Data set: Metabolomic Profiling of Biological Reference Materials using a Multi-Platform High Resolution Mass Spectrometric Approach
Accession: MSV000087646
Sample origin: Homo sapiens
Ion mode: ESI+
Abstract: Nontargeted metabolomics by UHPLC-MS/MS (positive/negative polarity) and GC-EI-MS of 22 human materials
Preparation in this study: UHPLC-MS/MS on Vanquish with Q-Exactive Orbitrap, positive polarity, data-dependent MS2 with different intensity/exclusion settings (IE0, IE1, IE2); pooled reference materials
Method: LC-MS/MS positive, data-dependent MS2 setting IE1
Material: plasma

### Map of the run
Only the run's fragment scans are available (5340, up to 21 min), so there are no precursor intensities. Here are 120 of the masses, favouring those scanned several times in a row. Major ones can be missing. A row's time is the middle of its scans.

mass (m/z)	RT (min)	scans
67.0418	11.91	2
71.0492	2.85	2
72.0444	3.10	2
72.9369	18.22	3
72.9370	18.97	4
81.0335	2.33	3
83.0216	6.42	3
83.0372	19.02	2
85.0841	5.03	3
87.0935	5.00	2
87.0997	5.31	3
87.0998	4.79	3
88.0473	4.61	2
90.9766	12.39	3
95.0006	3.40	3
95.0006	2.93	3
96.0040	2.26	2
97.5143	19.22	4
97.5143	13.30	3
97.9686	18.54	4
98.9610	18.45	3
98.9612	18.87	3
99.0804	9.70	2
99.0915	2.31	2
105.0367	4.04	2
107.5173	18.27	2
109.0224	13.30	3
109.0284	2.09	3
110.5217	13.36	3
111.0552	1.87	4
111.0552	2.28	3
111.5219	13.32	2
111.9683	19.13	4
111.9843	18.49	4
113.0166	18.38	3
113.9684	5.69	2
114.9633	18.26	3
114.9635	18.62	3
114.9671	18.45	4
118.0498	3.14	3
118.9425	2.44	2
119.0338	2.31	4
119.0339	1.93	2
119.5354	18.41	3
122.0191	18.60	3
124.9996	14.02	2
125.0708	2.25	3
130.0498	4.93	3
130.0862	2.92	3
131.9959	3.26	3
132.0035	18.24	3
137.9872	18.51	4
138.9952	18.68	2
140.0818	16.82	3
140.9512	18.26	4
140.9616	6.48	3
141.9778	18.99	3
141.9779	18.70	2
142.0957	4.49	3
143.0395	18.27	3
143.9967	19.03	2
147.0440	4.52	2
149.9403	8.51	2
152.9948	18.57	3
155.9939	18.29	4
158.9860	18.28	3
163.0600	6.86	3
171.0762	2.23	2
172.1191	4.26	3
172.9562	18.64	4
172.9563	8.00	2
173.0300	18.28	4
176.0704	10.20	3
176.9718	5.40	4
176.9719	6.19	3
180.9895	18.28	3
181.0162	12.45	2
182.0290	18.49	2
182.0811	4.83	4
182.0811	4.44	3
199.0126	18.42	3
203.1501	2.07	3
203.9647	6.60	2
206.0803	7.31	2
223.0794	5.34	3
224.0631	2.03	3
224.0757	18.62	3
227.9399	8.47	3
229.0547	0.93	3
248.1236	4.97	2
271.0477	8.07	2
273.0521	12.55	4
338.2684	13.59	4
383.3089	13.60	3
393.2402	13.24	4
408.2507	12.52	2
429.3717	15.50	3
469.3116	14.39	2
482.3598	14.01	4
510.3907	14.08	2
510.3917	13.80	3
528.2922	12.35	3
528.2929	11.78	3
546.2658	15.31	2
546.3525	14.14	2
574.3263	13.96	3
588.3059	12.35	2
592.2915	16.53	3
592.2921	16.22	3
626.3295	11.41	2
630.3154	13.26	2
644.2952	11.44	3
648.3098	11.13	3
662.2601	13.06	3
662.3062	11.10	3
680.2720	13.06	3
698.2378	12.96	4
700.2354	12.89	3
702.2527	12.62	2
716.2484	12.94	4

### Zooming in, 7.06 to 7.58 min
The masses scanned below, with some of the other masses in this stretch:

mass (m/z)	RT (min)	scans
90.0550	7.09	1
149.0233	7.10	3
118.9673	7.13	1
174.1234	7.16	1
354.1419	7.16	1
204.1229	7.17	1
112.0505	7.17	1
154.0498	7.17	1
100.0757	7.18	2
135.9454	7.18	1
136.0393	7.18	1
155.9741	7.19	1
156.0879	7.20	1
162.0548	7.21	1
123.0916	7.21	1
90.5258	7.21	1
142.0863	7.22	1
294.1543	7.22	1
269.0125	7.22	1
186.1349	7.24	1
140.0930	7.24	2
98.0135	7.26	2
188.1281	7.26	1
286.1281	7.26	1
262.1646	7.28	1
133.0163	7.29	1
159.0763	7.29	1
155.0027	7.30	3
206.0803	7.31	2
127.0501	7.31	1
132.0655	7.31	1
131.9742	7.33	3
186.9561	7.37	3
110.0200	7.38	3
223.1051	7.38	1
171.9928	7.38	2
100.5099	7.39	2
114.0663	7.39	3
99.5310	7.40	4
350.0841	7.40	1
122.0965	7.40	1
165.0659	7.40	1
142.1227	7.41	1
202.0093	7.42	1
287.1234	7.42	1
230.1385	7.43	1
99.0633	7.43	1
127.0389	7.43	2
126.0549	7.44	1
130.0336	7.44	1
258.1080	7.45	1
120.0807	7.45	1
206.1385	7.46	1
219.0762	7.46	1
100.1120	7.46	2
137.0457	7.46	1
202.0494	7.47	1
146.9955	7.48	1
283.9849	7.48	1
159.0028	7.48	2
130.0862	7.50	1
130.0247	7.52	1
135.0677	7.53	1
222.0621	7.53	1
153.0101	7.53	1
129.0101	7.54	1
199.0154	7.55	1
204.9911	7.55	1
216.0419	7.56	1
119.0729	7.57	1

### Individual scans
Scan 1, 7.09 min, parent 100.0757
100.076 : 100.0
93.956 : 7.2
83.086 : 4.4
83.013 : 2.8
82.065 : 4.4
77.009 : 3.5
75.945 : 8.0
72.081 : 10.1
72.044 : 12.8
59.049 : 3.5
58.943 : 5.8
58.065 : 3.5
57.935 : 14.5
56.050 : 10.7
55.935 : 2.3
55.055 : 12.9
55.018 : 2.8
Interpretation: The ion is C5H10NO+.
Peaks: 55.018: C3H3O+ (C2H7N lost); 55.055: C4H7+ (CH3NO lost); 56.050: C3H6N+ (C2H4O lost); 58.065: C3H8N+ (C2H2O lost); 59.049: C3H7O+ (C2H3N lost); 72.044: C3H6NO+ (C2H4 lost); 72.081: C4H10N+ (CO lost); 82.065: C5H8N+ (H2O lost); 100.076: C5H10NO+ precursor

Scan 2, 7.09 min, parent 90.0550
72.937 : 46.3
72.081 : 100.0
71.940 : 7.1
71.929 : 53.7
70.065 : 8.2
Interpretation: Best ion formula, uncertain: C3H8NO2+. Much of the strong signal is not assigned to this ion.

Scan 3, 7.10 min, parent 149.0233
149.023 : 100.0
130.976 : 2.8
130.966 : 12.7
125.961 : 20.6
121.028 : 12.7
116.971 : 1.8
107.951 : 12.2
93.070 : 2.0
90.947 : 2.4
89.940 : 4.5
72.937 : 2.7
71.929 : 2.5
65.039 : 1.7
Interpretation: Reads as inorganic or metal-containing ion.

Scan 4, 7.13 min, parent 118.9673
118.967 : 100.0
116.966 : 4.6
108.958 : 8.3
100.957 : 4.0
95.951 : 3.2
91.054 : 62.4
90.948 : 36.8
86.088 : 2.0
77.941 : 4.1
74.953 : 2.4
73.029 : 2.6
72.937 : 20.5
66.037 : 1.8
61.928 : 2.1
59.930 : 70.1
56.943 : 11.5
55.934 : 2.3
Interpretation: Reads as inorganic or metal-containing ion.

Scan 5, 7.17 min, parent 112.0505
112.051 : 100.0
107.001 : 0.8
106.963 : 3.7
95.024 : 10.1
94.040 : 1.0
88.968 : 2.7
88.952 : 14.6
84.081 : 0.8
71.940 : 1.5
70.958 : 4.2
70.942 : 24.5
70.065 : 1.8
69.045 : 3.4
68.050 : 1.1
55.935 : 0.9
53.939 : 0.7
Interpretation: C4H6N3O+; most likely C4H5N3O as [M+H]+. No structure assigned.

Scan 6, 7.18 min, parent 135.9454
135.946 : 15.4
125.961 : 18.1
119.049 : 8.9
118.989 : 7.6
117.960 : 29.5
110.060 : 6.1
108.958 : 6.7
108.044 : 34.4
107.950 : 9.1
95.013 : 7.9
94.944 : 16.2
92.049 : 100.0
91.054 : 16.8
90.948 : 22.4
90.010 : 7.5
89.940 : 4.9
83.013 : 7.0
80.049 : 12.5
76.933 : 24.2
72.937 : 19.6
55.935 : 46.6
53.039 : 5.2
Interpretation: No annotation.

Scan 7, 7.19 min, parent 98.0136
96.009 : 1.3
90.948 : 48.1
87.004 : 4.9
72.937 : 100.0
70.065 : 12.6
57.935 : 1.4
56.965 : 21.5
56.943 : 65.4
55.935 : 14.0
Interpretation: Reads as inorganic or metal-containing ion.

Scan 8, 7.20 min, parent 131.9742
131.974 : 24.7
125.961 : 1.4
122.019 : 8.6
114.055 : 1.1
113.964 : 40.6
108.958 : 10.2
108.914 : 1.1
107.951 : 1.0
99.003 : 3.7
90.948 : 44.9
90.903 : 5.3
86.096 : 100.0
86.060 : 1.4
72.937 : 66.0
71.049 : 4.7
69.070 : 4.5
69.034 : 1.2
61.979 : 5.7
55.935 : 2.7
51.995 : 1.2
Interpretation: Reads as iron adduct ion (FeC2H6NO2+).

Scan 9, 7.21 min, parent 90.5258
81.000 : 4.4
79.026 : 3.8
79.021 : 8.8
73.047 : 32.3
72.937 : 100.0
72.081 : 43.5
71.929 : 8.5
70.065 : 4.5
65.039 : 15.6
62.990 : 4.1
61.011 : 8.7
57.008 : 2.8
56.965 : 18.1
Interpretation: No confident match or formula.

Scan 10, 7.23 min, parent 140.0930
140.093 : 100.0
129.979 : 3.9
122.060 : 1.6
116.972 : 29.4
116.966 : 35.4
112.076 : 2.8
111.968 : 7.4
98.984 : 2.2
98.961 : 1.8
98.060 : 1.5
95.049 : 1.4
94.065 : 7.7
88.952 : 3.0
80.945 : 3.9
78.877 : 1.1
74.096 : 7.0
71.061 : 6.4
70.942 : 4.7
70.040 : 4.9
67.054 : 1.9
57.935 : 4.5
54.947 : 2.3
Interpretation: Best ion formula, uncertain: C5H10N5+. This spectrum alone may not be enough to confirm it.

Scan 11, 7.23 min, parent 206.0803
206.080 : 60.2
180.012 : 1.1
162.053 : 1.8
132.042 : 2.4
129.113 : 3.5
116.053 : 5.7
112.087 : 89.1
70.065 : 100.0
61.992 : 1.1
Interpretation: Small ions: 112.087 C5H10N3+, 70.065 C4H8N+. Commonly read as 70.065 (proline immonium), though other structures fit.

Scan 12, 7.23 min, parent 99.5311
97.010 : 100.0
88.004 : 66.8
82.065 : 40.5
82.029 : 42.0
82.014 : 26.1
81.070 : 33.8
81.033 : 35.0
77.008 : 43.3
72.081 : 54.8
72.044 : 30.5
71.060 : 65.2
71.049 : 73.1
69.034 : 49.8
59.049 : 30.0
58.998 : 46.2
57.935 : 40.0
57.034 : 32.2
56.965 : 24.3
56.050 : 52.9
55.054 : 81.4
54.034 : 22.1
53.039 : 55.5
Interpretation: Not annotated.

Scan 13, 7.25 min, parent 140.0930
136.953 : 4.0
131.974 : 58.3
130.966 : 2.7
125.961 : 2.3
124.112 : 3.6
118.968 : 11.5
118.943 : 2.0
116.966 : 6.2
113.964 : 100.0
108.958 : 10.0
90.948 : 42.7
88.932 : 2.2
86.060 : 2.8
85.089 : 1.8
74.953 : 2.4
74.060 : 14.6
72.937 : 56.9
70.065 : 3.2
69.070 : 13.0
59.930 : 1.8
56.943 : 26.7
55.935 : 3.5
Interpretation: Small ions: 74.060 C3H8NO+, 69.070 C5H9+.

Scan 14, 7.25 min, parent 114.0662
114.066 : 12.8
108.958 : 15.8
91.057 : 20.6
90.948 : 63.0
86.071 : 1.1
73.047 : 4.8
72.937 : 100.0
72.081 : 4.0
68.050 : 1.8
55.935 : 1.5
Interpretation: Best ion formula, uncertain: C4H8N3O+. This spectrum alone may not be enough to confirm it. Much of the strong signal is not assigned to this ion.

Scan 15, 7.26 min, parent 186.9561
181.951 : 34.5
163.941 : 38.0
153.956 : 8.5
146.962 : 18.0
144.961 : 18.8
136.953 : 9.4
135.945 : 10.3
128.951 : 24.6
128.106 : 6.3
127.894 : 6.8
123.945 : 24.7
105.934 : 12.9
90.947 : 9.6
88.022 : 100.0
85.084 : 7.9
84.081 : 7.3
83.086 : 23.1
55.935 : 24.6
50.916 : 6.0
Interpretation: Reads as inorganic or metal-containing ion.

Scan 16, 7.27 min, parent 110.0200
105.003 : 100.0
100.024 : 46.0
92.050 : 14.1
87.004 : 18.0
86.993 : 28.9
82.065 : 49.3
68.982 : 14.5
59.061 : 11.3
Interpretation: Unassigned.

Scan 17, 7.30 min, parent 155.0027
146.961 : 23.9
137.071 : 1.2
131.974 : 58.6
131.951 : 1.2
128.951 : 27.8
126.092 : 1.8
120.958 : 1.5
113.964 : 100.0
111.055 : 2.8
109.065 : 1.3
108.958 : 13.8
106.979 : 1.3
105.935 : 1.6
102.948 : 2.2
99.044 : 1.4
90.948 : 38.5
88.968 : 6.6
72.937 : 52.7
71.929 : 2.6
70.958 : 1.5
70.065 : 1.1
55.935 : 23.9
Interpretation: Reads as inorganic or metal-containing ion.

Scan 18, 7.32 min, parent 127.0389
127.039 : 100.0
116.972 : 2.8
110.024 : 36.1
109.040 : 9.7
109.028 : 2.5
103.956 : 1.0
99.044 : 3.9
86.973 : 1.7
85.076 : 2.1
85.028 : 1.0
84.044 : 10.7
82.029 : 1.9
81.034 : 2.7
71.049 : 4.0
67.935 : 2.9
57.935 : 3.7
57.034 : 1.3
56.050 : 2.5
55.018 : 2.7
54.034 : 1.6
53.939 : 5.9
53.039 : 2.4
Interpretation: The ion is C6H7O3+.

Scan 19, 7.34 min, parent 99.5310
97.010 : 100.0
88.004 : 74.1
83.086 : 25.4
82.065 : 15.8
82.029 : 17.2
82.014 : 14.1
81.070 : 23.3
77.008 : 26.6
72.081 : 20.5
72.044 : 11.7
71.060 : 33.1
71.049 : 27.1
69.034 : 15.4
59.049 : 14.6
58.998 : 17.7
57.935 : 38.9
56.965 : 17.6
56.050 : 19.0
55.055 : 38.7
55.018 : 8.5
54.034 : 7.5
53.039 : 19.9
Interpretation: Unknown.

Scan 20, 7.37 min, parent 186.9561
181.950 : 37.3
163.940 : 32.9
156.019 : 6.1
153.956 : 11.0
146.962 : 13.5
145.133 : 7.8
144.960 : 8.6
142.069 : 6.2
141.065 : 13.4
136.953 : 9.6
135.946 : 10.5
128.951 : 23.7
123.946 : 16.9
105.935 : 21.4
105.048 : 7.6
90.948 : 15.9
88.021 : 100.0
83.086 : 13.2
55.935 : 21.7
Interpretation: Reads as inorganic or metal-containing ion.

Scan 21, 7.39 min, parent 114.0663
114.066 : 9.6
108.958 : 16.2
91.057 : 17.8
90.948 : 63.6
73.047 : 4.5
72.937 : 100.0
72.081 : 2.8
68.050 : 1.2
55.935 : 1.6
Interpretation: Best ion formula, uncertain: C4H8N3O+. May be an in-source fragment. Much of the strong signal is not assigned to this ion.

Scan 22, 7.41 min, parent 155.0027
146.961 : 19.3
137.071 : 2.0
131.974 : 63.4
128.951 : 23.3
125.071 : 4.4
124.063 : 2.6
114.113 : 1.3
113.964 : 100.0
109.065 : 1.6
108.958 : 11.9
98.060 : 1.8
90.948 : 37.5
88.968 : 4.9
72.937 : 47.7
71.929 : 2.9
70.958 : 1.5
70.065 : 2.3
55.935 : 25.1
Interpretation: Reads as inorganic or metal-containing ion.

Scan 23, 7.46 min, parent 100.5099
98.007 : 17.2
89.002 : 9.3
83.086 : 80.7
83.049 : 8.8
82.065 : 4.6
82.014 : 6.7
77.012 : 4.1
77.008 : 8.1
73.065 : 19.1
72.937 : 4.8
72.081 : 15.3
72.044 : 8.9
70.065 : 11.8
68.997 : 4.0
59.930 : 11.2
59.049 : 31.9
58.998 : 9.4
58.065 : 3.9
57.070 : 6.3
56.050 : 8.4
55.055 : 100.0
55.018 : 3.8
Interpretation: Unknown.

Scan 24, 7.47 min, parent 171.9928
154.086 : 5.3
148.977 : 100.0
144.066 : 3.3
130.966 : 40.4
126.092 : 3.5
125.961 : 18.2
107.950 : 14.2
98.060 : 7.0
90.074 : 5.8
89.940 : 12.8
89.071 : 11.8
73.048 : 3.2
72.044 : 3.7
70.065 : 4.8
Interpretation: Reads as inorganic or metal-containing ion.

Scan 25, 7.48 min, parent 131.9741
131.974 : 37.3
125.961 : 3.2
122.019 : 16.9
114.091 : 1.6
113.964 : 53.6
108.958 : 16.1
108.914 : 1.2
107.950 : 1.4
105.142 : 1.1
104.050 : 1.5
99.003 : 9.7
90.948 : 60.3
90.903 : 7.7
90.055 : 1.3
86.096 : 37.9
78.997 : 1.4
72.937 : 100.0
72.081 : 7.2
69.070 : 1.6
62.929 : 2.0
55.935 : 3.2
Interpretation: Reads as inorganic or metal-containing ion.

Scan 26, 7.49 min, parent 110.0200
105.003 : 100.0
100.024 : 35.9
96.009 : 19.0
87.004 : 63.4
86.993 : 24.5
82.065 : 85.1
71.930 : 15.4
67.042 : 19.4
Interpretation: Reads as inorganic or metal-containing ion. A better scan would help confirm this.

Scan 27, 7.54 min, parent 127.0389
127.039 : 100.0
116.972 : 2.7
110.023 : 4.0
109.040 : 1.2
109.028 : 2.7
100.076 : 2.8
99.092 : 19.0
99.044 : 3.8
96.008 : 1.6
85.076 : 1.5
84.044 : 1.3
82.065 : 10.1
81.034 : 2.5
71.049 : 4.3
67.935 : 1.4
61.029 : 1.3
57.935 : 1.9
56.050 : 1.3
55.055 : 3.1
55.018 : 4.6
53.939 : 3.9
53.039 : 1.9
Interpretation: The ion is C6H7O3+.

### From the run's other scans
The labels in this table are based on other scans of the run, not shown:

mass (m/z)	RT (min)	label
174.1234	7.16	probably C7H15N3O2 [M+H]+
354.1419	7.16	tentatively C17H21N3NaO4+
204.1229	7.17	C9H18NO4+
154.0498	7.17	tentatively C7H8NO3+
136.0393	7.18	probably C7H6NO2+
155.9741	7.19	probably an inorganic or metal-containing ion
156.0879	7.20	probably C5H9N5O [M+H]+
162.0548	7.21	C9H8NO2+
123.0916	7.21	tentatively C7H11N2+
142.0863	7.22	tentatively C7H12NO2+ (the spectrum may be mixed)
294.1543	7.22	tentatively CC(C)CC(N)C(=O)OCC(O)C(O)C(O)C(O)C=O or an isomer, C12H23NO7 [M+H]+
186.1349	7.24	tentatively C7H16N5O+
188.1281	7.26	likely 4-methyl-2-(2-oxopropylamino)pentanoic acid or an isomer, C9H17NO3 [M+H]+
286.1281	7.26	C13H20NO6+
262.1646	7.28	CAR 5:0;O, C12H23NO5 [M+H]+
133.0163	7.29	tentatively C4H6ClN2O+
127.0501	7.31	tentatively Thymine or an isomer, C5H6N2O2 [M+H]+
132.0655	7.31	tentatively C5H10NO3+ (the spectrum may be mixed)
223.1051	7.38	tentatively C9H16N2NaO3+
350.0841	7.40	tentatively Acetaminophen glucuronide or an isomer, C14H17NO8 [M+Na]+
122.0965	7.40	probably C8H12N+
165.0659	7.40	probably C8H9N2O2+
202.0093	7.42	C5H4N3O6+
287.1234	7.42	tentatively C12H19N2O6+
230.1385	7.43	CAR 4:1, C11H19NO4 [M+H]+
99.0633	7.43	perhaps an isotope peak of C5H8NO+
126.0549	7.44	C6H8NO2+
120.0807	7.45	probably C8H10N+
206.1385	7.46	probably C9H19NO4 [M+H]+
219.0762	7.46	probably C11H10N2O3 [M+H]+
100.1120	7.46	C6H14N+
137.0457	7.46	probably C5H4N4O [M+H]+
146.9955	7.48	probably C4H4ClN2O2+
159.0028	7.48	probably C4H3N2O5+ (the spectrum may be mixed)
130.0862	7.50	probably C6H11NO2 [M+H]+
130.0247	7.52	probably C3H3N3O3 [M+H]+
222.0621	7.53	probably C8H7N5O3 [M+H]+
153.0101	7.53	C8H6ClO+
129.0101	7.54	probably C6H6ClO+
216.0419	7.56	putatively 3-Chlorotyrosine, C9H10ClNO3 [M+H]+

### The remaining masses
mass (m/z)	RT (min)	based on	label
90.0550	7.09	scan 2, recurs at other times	tentatively C3H8NO2+ (the spectrum may be mixed) (perhaps background, or a peak's tail)
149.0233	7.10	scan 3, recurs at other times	probably an inorganic or metal-containing ion (perhaps background, or a peak's tail)
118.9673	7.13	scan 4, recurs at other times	probably an inorganic or metal-containing ion (perhaps background, or a peak's tail)
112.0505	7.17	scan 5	probably C4H5N3O [M+H]+
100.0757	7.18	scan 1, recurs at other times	C5H10NO+ (perhaps background, or a peak's tail)
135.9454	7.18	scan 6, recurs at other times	not assigned (perhaps background, or a peak's tail)
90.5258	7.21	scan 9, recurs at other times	not assigned (perhaps background, or a peak's tail)
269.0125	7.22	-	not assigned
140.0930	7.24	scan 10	tentatively C5H10N5+
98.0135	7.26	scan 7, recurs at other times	probably an inorganic or metal-containing ion (perhaps background, or a peak's tail)
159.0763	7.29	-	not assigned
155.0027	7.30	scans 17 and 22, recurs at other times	probably an inorganic or metal-containing ion (perhaps background, or a peak's tail)
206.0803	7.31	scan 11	not assigned
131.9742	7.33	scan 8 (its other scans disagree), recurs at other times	probably an iron adduct ion (perhaps background, or a peak's tail)
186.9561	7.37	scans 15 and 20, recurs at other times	probably an inorganic or metal-containing ion (perhaps background, or a peak's tail)
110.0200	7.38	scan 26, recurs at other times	probably an inorganic or metal-containing ion (perhaps background, or a peak's tail)
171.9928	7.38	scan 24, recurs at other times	probably an inorganic or metal-containing ion (perhaps background, or a peak's tail)
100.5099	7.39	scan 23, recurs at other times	not assigned (perhaps background, or a peak's tail)
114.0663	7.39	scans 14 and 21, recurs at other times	tentatively C4H8N3O+ (the spectrum may be mixed) (perhaps background, or a peak's tail)
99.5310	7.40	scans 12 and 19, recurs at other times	not assigned (perhaps background, or a peak's tail)
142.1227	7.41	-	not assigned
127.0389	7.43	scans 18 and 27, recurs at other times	probably C6H7O3+ (perhaps background, or a peak's tail)
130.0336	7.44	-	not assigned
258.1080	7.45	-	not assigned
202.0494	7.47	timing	probably [M+H-NH3]+ of the molecule that gives 219.0762 (C11H10N2O3)
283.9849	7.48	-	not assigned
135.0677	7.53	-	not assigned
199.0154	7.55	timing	probably [M+H-NH3]+ of the molecule that gives 216.0419 (putatively 3-Chlorotyrosine)
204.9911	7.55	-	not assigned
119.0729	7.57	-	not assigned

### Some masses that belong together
- At 7.46 min, 2 masses probably come from one molecule, C11H10N2O3: 219.0762 [M+H]+ and 202.0494 [M+H-NH3]+.
- At 7.56 min, 2 masses probably come from one molecule, putatively 3-Chlorotyrosine (C9H10ClNO3): 216.0419 [M+H]+ and 199.0154 [M+H-NH3]+.